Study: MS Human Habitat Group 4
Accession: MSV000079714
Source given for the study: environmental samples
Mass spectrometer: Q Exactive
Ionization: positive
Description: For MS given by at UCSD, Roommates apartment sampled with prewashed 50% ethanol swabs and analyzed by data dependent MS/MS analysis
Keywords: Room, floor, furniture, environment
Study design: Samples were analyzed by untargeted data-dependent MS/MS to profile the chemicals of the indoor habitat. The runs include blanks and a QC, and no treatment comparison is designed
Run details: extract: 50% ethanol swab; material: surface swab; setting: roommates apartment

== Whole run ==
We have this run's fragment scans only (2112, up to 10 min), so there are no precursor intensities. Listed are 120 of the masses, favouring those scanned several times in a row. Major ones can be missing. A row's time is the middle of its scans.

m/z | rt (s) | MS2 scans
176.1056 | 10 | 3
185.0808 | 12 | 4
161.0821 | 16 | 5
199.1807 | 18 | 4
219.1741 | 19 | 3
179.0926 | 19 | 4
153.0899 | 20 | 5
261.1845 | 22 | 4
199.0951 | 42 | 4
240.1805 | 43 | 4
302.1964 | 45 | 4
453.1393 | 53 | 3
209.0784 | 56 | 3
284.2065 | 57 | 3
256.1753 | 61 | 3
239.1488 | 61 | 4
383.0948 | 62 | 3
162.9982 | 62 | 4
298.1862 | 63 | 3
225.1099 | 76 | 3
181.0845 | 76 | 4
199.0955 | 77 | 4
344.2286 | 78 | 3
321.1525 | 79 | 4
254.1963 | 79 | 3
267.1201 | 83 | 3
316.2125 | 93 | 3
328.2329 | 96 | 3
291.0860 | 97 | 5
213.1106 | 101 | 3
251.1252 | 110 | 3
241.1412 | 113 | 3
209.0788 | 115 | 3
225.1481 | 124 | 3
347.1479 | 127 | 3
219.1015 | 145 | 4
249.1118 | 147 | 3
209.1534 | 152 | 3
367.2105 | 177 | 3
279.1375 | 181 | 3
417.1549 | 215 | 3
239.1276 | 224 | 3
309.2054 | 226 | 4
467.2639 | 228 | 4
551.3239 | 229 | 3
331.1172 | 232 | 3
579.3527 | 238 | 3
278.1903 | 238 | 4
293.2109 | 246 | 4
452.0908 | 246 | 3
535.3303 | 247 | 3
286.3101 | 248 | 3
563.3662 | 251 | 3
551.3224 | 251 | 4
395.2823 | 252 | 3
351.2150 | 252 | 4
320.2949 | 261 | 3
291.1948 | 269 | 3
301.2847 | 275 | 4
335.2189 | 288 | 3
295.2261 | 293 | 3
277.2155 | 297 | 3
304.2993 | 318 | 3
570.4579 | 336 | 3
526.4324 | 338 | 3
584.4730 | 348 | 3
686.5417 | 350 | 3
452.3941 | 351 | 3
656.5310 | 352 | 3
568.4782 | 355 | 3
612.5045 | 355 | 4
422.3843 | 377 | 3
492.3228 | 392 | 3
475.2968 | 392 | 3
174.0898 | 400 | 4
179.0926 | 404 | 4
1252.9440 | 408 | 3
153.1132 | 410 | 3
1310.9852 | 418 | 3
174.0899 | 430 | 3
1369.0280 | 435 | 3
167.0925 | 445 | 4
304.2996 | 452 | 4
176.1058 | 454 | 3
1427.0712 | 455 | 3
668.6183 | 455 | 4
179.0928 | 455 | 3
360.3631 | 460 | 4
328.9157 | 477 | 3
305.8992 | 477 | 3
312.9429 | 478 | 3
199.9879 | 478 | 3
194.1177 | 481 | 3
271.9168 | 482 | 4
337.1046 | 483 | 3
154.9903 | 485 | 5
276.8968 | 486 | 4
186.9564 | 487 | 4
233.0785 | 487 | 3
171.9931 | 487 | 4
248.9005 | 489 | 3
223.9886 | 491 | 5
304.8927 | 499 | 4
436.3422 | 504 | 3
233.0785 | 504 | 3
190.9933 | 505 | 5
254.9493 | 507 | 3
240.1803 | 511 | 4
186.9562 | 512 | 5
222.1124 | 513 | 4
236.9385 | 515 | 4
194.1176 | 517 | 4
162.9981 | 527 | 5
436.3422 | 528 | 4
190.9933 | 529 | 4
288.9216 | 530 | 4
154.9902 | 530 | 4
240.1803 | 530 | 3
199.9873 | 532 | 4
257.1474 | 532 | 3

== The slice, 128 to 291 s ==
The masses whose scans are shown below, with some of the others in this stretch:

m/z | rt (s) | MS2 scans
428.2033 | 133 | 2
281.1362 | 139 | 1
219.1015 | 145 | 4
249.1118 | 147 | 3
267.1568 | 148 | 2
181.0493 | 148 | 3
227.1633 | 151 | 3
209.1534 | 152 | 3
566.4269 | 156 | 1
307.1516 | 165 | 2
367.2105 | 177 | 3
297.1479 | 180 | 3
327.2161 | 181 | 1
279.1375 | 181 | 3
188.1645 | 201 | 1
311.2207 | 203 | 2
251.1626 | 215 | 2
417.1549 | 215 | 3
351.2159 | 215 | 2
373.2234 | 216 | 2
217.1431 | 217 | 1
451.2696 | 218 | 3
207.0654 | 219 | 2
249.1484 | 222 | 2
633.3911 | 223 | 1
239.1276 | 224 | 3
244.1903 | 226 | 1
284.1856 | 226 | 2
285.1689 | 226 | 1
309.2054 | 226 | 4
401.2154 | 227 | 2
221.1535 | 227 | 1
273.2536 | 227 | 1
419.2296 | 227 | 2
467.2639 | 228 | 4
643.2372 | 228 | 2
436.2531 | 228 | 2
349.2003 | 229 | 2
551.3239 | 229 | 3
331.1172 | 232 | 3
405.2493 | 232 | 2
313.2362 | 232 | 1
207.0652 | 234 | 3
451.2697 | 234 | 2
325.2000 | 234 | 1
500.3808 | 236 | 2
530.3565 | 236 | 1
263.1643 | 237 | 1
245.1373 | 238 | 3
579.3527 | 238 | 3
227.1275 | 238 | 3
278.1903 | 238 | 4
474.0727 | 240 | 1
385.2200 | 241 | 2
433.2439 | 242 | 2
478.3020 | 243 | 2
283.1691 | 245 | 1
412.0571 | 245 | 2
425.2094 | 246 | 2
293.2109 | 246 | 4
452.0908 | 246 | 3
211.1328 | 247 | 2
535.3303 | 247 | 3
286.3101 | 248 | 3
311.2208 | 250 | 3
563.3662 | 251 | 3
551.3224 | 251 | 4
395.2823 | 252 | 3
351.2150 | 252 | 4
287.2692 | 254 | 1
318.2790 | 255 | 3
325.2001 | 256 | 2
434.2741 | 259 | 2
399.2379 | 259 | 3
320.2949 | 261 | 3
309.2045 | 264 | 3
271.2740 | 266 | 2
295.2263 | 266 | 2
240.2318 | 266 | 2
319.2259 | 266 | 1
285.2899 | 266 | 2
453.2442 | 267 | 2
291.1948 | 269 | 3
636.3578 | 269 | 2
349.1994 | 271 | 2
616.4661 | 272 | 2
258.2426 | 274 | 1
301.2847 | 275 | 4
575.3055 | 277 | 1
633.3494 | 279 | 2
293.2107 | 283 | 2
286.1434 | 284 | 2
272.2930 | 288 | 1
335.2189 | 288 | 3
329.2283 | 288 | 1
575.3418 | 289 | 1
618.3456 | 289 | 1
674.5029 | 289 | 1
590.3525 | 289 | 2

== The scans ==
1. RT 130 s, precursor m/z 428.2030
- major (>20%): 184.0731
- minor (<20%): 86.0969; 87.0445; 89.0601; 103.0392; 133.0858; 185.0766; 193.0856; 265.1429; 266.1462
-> Tentatively the lipid LPC 9:1;O2 (C17H34NO9P, [M+H]+). Confidence 0.61.
Assigned peaks:
- 86.0969 = C5H12N+
- 87.0445 = C4H7O2+
- 89.0601 = C4H9O2+
- 103.0392 = C4H7O3+
- 184.0731 = C5H15NO4P+
- 193.0856 = C11H13O3+
- 265.1429 = C15H21O4+

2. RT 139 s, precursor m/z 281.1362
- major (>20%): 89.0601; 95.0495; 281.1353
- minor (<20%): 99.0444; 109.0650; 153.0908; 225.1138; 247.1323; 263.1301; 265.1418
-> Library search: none. Formula: undetermined. Small ions: 109.0650 C7H9O+, 99.0444 C5H7O2+, 95.0495 C6H7O+, 89.0601 C4H9O2+.

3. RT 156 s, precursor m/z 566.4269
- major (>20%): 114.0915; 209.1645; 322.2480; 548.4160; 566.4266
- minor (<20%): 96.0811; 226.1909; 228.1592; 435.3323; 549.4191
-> Tentatively O=C1CCCCCNC(=O)CCCCCNC(=O)CCCCCNC(=O)CCCCCNC(=O)CCCCCN1 (C30H55N5O5, [M+H]+). Confidence 0.56.
Assigned peaks:
- 96.0811 = C6H10N+
- 114.0915 = C6H12NO+
- 209.1645 = C12H21N2O+
- 226.1909 = C12H24N3O+
- 228.1592 = C12H22NO3+
- 322.2480 = C18H32N3O2+
- 435.3323 = C24H43N4O3+
- 548.4160 = C30H54N5O4+
- 566.4266 = C30H56N5O5+ (precursor)
Ranked candidates for C30H55N5O5 [M+H]+:
- O=C1CCCCCNC(=O)CCCCCNC(=O)CCCCCNC(=O)CCCCCNC(=O)CCCCCN1, p=56%
- not listed, p=44%

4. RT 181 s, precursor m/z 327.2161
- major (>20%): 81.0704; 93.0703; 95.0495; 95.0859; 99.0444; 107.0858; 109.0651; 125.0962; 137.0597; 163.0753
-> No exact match. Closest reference: FA 18:3;O2 ([M+H-H2O]+ 293.2111), shifted by +34.0055 (+H2O2). Ion formula C18H31O5+. The link is tentative.
Assigned peaks:
- 81.0704 = C6H9+
- 93.0703 = C7H9+
- 95.0495 = C6H7O+
- 95.0859 = C7H11+
- 107.0858 = C8H11+
- 109.0651 = C7H9O+
- 125.0962 = C8H13O+

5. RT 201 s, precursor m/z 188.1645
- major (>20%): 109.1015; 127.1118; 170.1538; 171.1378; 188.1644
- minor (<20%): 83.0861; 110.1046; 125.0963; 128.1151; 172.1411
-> Composition C10H22NO2+; not identified further. Confidence 0.99. Class: Organonitrogen compounds.
Assigned peaks:
- 109.1015 = C8H13+
- 127.1118 = C8H15O+
- 170.1538 = C10H20NO+
- 171.1378 = C10H19O2+
- 188.1644 = C10H22NO2+ (precursor)

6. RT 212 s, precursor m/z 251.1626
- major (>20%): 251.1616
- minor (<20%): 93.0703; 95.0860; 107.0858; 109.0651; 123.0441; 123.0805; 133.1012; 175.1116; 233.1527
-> Level 3: related to the [M+H-H2O]+ ion of Walleminone, C=C1CC(O)C(O)C(C)C(=O)CC2C1CC2(C)C, with +O (+15.9949 Da). That gives C15H23O3+. The formula is firmer than the structure.
Assigned peaks:
- 93.0703 = C7H9+
- 95.0860 = C7H11+
- 107.0858 = C8H11+
- 109.0651 = C7H9O+
- 123.0805 = C8H11O+
- 175.1116 = C12H15O+
- 233.1527 = C15H21O2+
- 251.1616 = C15H23O3+ (precursor)

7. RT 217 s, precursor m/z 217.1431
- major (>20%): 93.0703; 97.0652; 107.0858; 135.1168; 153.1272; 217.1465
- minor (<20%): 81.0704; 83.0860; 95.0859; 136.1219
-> Level 3: related to the [M+H]+ ion of Dodecanedioic acid, O=C(O)CCCCCCCCCCC(=O)O, with -CH2 (-14.0157 Da). Likely C11H20O4, observed as [M+H]+. Likely change: one CH2 fewer (demethylated form or lower homolog). The formula is firmer than the structure.
Assigned peaks:
- 81.0704 = C6H9+
- 83.0860 = C6H11+
- 93.0703 = C7H9+
- 95.0859 = C7H11+
- 97.0652 = C6H9O+
- 107.0858 = C8H11+
- 135.1168 = C10H15+
- 153.1272 = C10H17O+

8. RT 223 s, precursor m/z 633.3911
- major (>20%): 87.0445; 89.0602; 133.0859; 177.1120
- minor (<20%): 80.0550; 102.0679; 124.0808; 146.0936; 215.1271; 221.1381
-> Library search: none. Formula: undetermined. Small ions: 89.0602 C4H9O2+, 87.0445 C4H7O2+.

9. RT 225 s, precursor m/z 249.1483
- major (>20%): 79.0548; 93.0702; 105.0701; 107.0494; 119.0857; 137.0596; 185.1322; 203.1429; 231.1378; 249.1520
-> Formula C15H20O3, ion [M+H]+. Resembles parthenolide (C=C1C(=O)OC2C1CCC(C)=CCCC1(C)OC21) but not peak for peak; possibly an isomer. Compound class: Lipids and lipid-like molecules / Prenol lipids.
Assigned peaks:
- 79.0548 = C6H7+
- 93.0702 = C7H9+
- 105.0701 = C8H9+
- 119.0857 = C9H11+
- 137.0596 = C8H9O2+
- 185.1322 = C14H17+
- 203.1429 = C14H19O+
- 231.1378 = C15H19O2+

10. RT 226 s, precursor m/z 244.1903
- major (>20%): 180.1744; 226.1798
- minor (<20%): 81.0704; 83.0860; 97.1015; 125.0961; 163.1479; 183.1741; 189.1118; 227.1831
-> Formula C13H25NO3, ion [M+H]+. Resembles N-Undecanoylglycine (CCCCCCCCCCC(=O)NCC(=O)O) but not peak for peak; possibly an isomer. Branching and double-bond position are not determined by this spectrum. Belongs to Organic acids and derivatives > Carboxylic acids and derivatives.
Assigned peaks:
- 81.0704 = C6H9+
- 83.0860 = C6H11+
- 97.1015 = C7H13+
- 163.1479 = C12H19+
- 180.1744 = C12H22N+
- 226.1798 = C13H24NO2+

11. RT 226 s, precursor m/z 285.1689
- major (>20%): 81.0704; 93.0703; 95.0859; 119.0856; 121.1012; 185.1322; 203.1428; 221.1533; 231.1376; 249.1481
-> C15H25O5+; most likely C15H24O5 as [M+H]+. No structure assigned. Confidence 0.86.
Assigned peaks:
- 81.0704 = C6H9+
- 93.0703 = C7H9+
- 95.0859 = C7H11+
- 119.0856 = C9H11+
- 121.1012 = C9H13+
- 185.1322 = C14H17+
- 203.1428 = C14H19O+
- 221.1533 = C14H21O2+
- 231.1376 = C15H19O2+
- 249.1481 = C15H21O3+

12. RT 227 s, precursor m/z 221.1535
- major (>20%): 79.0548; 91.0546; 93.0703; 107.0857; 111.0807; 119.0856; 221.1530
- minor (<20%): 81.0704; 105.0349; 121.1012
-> Composition C14H21O2+; not identified further. Confidence 1.00.
Assigned peaks:
- 79.0548 = C6H7+
- 81.0704 = C6H9+
- 91.0546 = C7H7+
- 93.0703 = C7H9+
- 107.0857 = C8H11+
- 111.0807 = C7H11O+
- 119.0856 = C9H11+
- 121.1012 = C9H13+
- 221.1530 = C14H21O2+ (precursor)

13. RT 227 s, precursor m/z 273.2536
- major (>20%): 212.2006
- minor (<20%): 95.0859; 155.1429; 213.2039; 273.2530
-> Composition C15H33N2O2+; not identified further. Confidence 0.99.
Assigned peaks:
- 212.2006 = C13H26NO+
- 273.2530 = C15H33N2O2+ (precursor)

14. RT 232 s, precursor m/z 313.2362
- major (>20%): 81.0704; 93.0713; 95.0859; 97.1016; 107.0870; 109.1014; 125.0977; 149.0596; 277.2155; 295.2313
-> Composition C18H33O4+; not identified further. Confidence 1.00.
Assigned peaks:
- 81.0704 = C6H9+
- 95.0859 = C7H11+
- 97.1016 = C7H13+
- 109.1014 = C8H13+
- 149.0596 = C9H9O2+
- 277.2155 = C18H29O2+

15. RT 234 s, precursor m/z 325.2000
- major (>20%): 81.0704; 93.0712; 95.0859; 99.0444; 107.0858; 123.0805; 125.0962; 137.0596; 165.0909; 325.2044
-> C18H29O5+; most likely C18H28O5 as [M+H]+. No structure assigned. Confidence 0.87.
Assigned peaks:
- 81.0704 = C6H9+
- 95.0859 = C7H11+
- 99.0444 = C5H7O2+
- 107.0858 = C8H11+
- 123.0805 = C8H11O+
- 125.0962 = C8H13O+
- 137.0596 = C8H9O2+
- 165.0909 = C10H13O2+
- 325.2044 = C18H29O5+ (precursor)
Ranked candidates for C18H28O5 [M+H]+:
- Hymeglusin, CC(=CC(=O)O)C=C(C)CC(C)CCCCC1OC(=O)C1CO, p=9%
- CC12CC3OCCCC3OC1CC1OC3CCCOC3CC1O2, p=5%
- not listed, p=86%

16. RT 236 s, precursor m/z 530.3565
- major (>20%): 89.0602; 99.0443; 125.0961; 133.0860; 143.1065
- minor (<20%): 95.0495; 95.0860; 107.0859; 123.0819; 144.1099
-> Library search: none. Formula: undetermined. Small ions: 125.0961 C8H13O+, 107.0859 C8H11+, 99.0443 C5H7O2+, 95.0860 C7H11+, 95.0495 C6H7O+, 89.0602 C4H9O2+.

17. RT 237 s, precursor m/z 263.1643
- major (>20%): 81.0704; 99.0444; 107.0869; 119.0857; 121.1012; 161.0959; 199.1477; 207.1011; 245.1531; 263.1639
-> Composition C16H23O3+; not identified further. Confidence 1.00.
Assigned peaks:
- 81.0704 = C6H9+
- 99.0444 = C5H7O2+
- 119.0857 = C9H11+
- 121.1012 = C9H13+
- 161.0959 = C11H13O+
- 199.1477 = C15H19+
- 207.1011 = C12H15O3+
- 245.1531 = C16H21O2+
- 263.1639 = C16H23O3+ (precursor)
Ranked candidates for C16H24O4 [M+H-H2O]+:
- CC1CCCC=CC2CC(O)CC2C(O)C=CC(=O)O1, p=28%
- not listed, p=72%

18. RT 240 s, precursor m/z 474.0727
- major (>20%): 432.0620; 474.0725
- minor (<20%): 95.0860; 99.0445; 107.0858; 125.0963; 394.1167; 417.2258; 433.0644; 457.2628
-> C22H17N3NaO6S+; most likely C22H17N3O6S as [M+Na]+. No structure assigned. Confidence 0.91. Class: Anthracenes.
Assigned peaks:
- 99.0445 = C5H7O2+
- 107.0858 = C8H11+
- 394.1167 = C22H17N3NaO3+
- 432.0620 = C20H15N3NaO5S+
- 474.0725 = C22H17N3NaO6S+ (precursor)

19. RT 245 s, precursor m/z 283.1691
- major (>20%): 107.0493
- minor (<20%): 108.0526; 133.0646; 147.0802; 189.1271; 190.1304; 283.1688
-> Composition C19H23O2+; not identified further. Confidence 1.00.
Assigned peaks:
- 107.0493 = C7H7O+
- 133.0646 = C9H9O+
- 147.0802 = C10H11O+
- 189.1271 = C13H17O+
- 283.1688 = C19H23O2+ (precursor)
Ranked candidates for C19H24O3 [M+H-H2O]+:
- Centrolobol, Oc1ccc(CCCCC(O)CCc2ccc(O)cc2)cc1, p=10%
- not listed, p=90%

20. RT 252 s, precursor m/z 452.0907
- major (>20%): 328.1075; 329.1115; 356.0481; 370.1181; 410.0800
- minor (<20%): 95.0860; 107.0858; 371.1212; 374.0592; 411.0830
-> [M+H]+ of C22H17N3O6S; a weak lead is CC(=O)Nc1ccc(Nc2cc(S(=O)(=O)O)c(N)c3c2C(=O)c2ccccc2C3=O)cc1 or something close to it. Confidence 0.50. Class: Anthracenes.
Assigned peaks:
- 107.0858 = C8H11+
- 328.1075 = C20H14N3O2+
- 370.1181 = C22H16N3O3+
- 374.0592 = C20H12N3O3S+
- 410.0800 = C20H16N3O5S+
Ranked candidates for C22H17N3O6S [M+H]+:
- CC(=O)Nc1ccc(Nc2cc(S(=O)(=O)O)c(N)c3c2C(=O)c2ccccc2C3=O)cc1, p=18%
- CC(=O)Nc1cccc(Nc2cc(S(=O)(=O)O)c(N)c3c2C(=O)c2ccccc2C3=O)c1, p=14%
- not listed, p=68%

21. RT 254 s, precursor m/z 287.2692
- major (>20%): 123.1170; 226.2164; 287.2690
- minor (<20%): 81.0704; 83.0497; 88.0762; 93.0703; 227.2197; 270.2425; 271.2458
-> C16H35N2O2+; most likely C16H34N2O2 as [M+H]+. No structure assigned. Confidence 0.99.
Assigned peaks:
- 83.0497 = C5H7O+
- 123.1170 = C9H15+
- 226.2164 = C14H28NO+
- 270.2425 = C16H32NO2+
- 287.2690 = C16H35N2O2+ (precursor)
Ranked candidates for C16H34N2O2 [M+H]+:
- N-[2-(2-hydroxyethylamino)ethyl]dodecanamide, CCCCCCCCCCCC(=O)NCCNCCO, p=24%
- not listed, p=76%

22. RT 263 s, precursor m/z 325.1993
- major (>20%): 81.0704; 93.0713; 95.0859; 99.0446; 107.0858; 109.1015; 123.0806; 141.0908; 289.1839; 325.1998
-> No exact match. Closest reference: FA 18:3;O2 ([M+H-H2O]+ 293.2111), shifted by +31.9898 (+O2). Ion formula C18H29O5+. The link is tentative.
Assigned peaks:
- 81.0704 = C6H9+
- 95.0859 = C7H11+
- 99.0446 = C5H7O2+
- 107.0858 = C8H11+
- 109.1015 = C8H13+
- 123.0806 = C8H11O+
- 141.0908 = C8H13O2+
- 325.1998 = C18H29O5+ (precursor)

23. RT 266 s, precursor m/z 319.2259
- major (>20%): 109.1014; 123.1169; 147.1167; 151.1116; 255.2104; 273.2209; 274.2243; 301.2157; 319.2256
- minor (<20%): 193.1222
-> Composition C20H31O3+; not identified further. Confidence 1.00. Class: Prenol lipids.
Assigned peaks:
- 109.1014 = C8H13+
- 123.1169 = C9H15+
- 147.1167 = C11H15+
- 151.1116 = C10H15O+
- 193.1222 = C12H17O2+
- 255.2104 = C19H27+
- 273.2209 = C19H29O+
- 301.2157 = C20H29O2+
- 319.2256 = C20H31O3+ (precursor)

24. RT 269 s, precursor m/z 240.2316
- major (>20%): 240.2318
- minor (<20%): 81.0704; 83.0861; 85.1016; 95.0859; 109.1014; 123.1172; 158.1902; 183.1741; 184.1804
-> Composition C15H30NO+; not identified further. Confidence 0.97.
Assigned peaks:
- 81.0704 = C6H9+
- 83.0861 = C6H11+
- 85.1016 = C6H13+
- 95.0859 = C7H11+
- 109.1014 = C8H13+
- 123.1172 = C9H15+
- 158.1902 = C10H24N+
- 183.1741 = C12H23O+
- 240.2318 = C15H30NO+ (precursor)

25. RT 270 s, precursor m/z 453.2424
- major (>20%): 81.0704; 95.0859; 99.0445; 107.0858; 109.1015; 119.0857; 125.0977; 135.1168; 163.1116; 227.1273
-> Possibly a dimer of the ion at 227.1273. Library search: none. Formula: undetermined. Small ions: 135.1168 C10H15+, 119.0857 C9H11+, 109.1015 C8H13+, 107.0858 C8H11+, 99.0445 C5H7O2+, 95.0859 C7H11+, 81.0704 C6H9+.

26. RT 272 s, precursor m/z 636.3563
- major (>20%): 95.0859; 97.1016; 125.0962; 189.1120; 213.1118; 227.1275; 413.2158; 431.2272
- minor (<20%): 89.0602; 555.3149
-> C30H54NO13+; most likely C30H50O13 as [M+NH4]+. No structure assigned. Confidence 0.97.
Assigned peaks:
- 89.0602 = C4H9O2+
- 95.0859 = C7H11+
- 97.1016 = C7H13+
- 125.0962 = C8H13O+
- 189.1120 = C9H17O4+
- 213.1118 = C11H17O4+
- 227.1275 = C12H19O4+
- 413.2158 = C21H33O8+
- 431.2272 = C21H35O9+
- 555.3149 = C29H47O10+

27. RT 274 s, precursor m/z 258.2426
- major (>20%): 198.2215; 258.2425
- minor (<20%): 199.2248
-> C15H32NO2+; most likely C15H31NO2 as [M+H]+. No structure assigned. Confidence 0.99. Class: Carboxylic acids and derivatives.
Assigned peaks:
- 198.2215 = C13H28N+
- 258.2425 = C15H32NO2+ (precursor)
Ranked candidates for C15H31NO2 [M+H]+:
- 3-(dodecylamino)propanoic acid, CCCCCCCCCCCCNCCC(=O)O, p=48%
- not listed, p=52%

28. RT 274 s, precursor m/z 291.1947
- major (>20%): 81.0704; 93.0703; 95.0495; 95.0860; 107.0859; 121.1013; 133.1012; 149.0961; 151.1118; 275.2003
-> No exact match. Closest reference: FA 18:3;O2 ([M+H-H2O]+ 293.2111), shifted by -2.0157 (-H2). That gives C18H27O3+. The scaffold is a hypothesis.
Assigned peaks:
- 81.0704 = C6H9+
- 93.0703 = C7H9+
- 95.0495 = C6H7O+
- 95.0860 = C7H11+
- 107.0859 = C8H11+
- 121.1013 = C9H13+
- 149.0961 = C10H13O+
- 151.1118 = C10H15O+

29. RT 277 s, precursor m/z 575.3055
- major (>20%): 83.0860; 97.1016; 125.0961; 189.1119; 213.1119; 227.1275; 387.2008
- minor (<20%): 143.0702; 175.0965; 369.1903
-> Composition C28H47O12+; not identified further. Confidence 1.00. Class: Glycerolipids.
Assigned peaks:
- 83.0860 = C6H11+
- 97.1016 = C7H13+
- 125.0961 = C8H13O+
- 143.0702 = C7H11O3+
- 175.0965 = C8H15O4+
- 189.1119 = C9H17O4+
- 213.1119 = C11H17O4+
- 227.1275 = C12H19O4+
- 369.1903 = C19H29O7+
- 387.2008 = C19H31O8+

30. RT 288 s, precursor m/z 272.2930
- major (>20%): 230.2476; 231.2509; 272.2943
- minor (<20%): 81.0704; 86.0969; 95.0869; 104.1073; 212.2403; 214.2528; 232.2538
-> Best ion formula, uncertain: C17H38NO+. This scan alone may not settle the call. Confidence 0.73.
Assigned peaks:
- 81.0704 = C6H9+
- 86.0969 = C5H12N+
- 104.1073 = C5H14NO+
- 214.2528 = C14H32N+
- 230.2476 = C14H32NO+
- 272.2943 = C17H38NO+ (precursor)

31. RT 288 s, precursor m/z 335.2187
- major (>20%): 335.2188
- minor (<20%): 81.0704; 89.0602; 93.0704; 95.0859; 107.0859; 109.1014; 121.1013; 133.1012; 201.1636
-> C18H32NaO4+; most likely C18H32O4 as [M+Na]+. No structure assigned. This scan alone may not settle the call. Confidence 0.74.
Assigned peaks:
- 81.0704 = C6H9+
- 93.0704 = C7H9+
- 95.0859 = C7H11+
- 107.0859 = C8H11+
- 109.1014 = C8H13+
- 121.1013 = C9H13+
- 201.1636 = C15H21+
- 335.2188 = C18H32NaO4+ (precursor)

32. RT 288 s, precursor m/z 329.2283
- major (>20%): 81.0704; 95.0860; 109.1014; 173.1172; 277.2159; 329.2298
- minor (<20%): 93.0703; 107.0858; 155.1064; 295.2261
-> C16H34NaO5+; most likely C16H34O5 as [M+Na]+. No structure assigned. This ion alone may not settle the call. Confidence 0.74.
Assigned peaks:
- 81.0704 = C6H9+
- 93.0703 = C7H9+
- 95.0860 = C7H11+
- 107.0858 = C8H11+
- 109.1014 = C8H13+
- 155.1064 = C9H15O2+
- 173.1172 = C9H17O3+
- 329.2298 = C16H34NaO5+ (precursor)

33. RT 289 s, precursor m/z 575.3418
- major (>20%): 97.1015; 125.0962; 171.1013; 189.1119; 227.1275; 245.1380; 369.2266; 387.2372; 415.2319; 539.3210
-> Best ion formula, uncertain: C29H51O11+.
Assigned peaks:
- 97.1015 = C7H13+
- 125.0962 = C8H13O+
- 171.1013 = C9H15O3+
- 189.1119 = C9H17O4+
- 227.1275 = C12H19O4+
- 245.1380 = C12H21O5+
- 369.2266 = C20H33O6+
- 387.2372 = C20H35O7+
- 415.2319 = C21H35O8+
- 539.3210 = C29H47O9+

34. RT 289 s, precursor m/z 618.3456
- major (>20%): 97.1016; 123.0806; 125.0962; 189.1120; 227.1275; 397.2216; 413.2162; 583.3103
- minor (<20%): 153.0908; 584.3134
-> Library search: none. Formula: undetermined. Precursor loses H2O + NH3 to 583.3103. Small ions: 125.0962 C8H13O+, 123.0806 C8H11O+, 97.1016 C7H13+.

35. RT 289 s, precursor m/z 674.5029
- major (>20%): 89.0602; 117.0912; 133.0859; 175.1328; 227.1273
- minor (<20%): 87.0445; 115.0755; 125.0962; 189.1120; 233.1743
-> Tentatively PPG (11), CC(O)COC(C)COC(C)COC(C)COC(C)COC(C)COC(C)COC(C)COC(C)COC(C)COC(C)CO (C33H68O12, [M+NH4]+). Confidence 0.50. Class: Organooxygen compounds.
Assigned peaks:
- 87.0445 = C4H7O2+
- 89.0602 = C4H9O2+
- 115.0755 = C6H11O2+
- 117.0912 = C6H13O2+
- 125.0962 = C8H13O+
- 175.1328 = C9H19O3+
- 189.1120 = C9H17O4+
- 227.1273 = C12H19O4+
- 233.1743 = C12H25O4+
Ranked candidates for C33H68O12 [M+NH4]+:
- PPG (11), CC(O)COC(C)COC(C)COC(C)COC(C)COC(C)COC(C)COC(C)COC(C)COC(C)COC(C)CO, p=50%
- not listed, p=50%

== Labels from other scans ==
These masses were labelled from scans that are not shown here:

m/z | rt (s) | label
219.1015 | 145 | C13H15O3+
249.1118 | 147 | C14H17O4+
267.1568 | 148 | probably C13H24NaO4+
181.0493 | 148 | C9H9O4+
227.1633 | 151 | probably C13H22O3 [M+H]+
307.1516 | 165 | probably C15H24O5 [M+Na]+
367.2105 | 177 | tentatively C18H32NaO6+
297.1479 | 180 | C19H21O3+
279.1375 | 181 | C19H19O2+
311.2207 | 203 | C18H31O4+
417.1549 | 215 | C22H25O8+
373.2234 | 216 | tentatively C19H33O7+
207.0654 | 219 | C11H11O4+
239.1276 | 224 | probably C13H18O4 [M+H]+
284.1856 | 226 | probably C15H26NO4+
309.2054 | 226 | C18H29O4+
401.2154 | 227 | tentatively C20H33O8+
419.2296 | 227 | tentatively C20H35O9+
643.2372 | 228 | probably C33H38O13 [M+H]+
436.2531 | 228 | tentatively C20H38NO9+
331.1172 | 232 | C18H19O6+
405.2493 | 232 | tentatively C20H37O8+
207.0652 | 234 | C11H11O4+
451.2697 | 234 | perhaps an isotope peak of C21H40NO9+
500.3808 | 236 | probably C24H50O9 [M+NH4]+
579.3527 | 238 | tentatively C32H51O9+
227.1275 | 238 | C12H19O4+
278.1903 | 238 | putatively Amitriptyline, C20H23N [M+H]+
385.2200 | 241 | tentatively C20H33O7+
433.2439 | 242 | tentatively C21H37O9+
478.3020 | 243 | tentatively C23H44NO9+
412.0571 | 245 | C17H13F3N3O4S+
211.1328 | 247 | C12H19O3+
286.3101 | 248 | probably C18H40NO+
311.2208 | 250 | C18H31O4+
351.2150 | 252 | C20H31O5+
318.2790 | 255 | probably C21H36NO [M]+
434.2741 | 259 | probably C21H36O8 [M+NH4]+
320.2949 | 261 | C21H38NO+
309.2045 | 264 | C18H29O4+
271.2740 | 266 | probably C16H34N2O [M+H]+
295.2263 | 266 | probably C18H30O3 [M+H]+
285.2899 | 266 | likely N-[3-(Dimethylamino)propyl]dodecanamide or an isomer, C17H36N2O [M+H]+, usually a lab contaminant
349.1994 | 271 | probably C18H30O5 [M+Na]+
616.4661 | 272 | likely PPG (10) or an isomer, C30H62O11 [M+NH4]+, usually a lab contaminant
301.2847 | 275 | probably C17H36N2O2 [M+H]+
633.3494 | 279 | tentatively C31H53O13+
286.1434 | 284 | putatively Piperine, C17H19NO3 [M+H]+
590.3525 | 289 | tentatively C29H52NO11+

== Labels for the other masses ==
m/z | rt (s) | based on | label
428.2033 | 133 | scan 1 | tentatively LPC 9:1;O2, C17H34NO9P [M+H]+
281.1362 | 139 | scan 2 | unknown
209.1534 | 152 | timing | probably [M+H-H2O]+ of the molecule that gives 227.1633 (C13H22O3)
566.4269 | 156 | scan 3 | tentatively O=C1CCCCCNC(=O)CCCCCNC(=O)CCCCCNC(=O)CCCCCNC(=O)CCCCCN1, C30H55N5O5 [M+H]+, usually a lab contaminant
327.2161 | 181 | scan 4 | C18H31O5+
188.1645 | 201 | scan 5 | C10H22NO2+
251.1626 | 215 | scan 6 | C15H23O3+
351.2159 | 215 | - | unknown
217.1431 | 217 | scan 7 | probably C11H20O4 [M+H]+
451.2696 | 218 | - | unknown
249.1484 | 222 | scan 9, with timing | tentatively parthenolide or an isomer, C15H20O3 [M+H]+, though it may just be [M+H-2H2O]+ of the molecule that gives 285.1689 (C15H24O5)
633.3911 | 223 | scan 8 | unknown
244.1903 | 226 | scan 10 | tentatively N-Undecanoylglycine or an isomer, C13H25NO3 [M+H]+
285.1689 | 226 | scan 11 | probably C15H24O5 [M+H]+
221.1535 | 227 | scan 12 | C14H21O2+
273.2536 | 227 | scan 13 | C15H33N2O2+
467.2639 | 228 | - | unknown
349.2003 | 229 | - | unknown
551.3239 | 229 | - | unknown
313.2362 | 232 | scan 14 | C18H33O4+
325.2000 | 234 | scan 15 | probably C18H28O5 [M+H]+
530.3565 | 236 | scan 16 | unknown
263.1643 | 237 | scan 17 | C16H23O3+
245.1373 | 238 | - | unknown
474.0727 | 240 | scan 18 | probably C22H17N3O6S [M+Na]+
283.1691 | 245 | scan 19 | C19H23O2+
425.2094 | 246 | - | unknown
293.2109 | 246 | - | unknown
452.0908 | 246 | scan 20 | tentatively CC(=O)Nc1ccc(Nc2cc(S(=O)(=O)O)c(N)c3c2C(=O)c2ccccc2C3=O)cc1 or an isomer, C22H17N3O6S [M+H]+
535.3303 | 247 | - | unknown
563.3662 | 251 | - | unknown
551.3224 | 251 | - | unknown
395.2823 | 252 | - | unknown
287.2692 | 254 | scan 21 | probably C16H34N2O2 [M+H]+
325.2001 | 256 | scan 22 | C18H29O5+
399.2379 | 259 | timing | probably [M+H-H2O]+ of the molecule that gives 434.2741 (C21H36O8)
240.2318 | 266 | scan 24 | C15H30NO+
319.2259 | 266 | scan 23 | C20H31O3+
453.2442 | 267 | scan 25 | unknown
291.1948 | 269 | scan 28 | C18H27O3+
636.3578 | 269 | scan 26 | probably C30H50O13 [M+NH4]+
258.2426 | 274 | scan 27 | probably C15H31NO2 [M+H]+
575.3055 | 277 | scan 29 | C28H47O12+
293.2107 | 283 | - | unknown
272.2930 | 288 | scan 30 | tentatively C17H38NO+
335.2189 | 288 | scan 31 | probably C18H32O4 [M+Na]+
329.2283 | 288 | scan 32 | probably C16H34O5 [M+Na]+
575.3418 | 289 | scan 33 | tentatively C29H51O11+
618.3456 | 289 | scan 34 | unknown
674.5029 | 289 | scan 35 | tentatively PPG (11), C33H68O12 [M+NH4]+, usually a lab contaminant

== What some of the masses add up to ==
- At 151 s, 2 masses probably come from one molecule, C13H22O3: 227.1633 [M+H]+ and 209.1534 [M+H-H2O]+.
- At 259 s, 2 masses probably come from one molecule, C21H36O8: 434.2741 [M+NH4]+ and 399.2379 [M+H-H2O]+.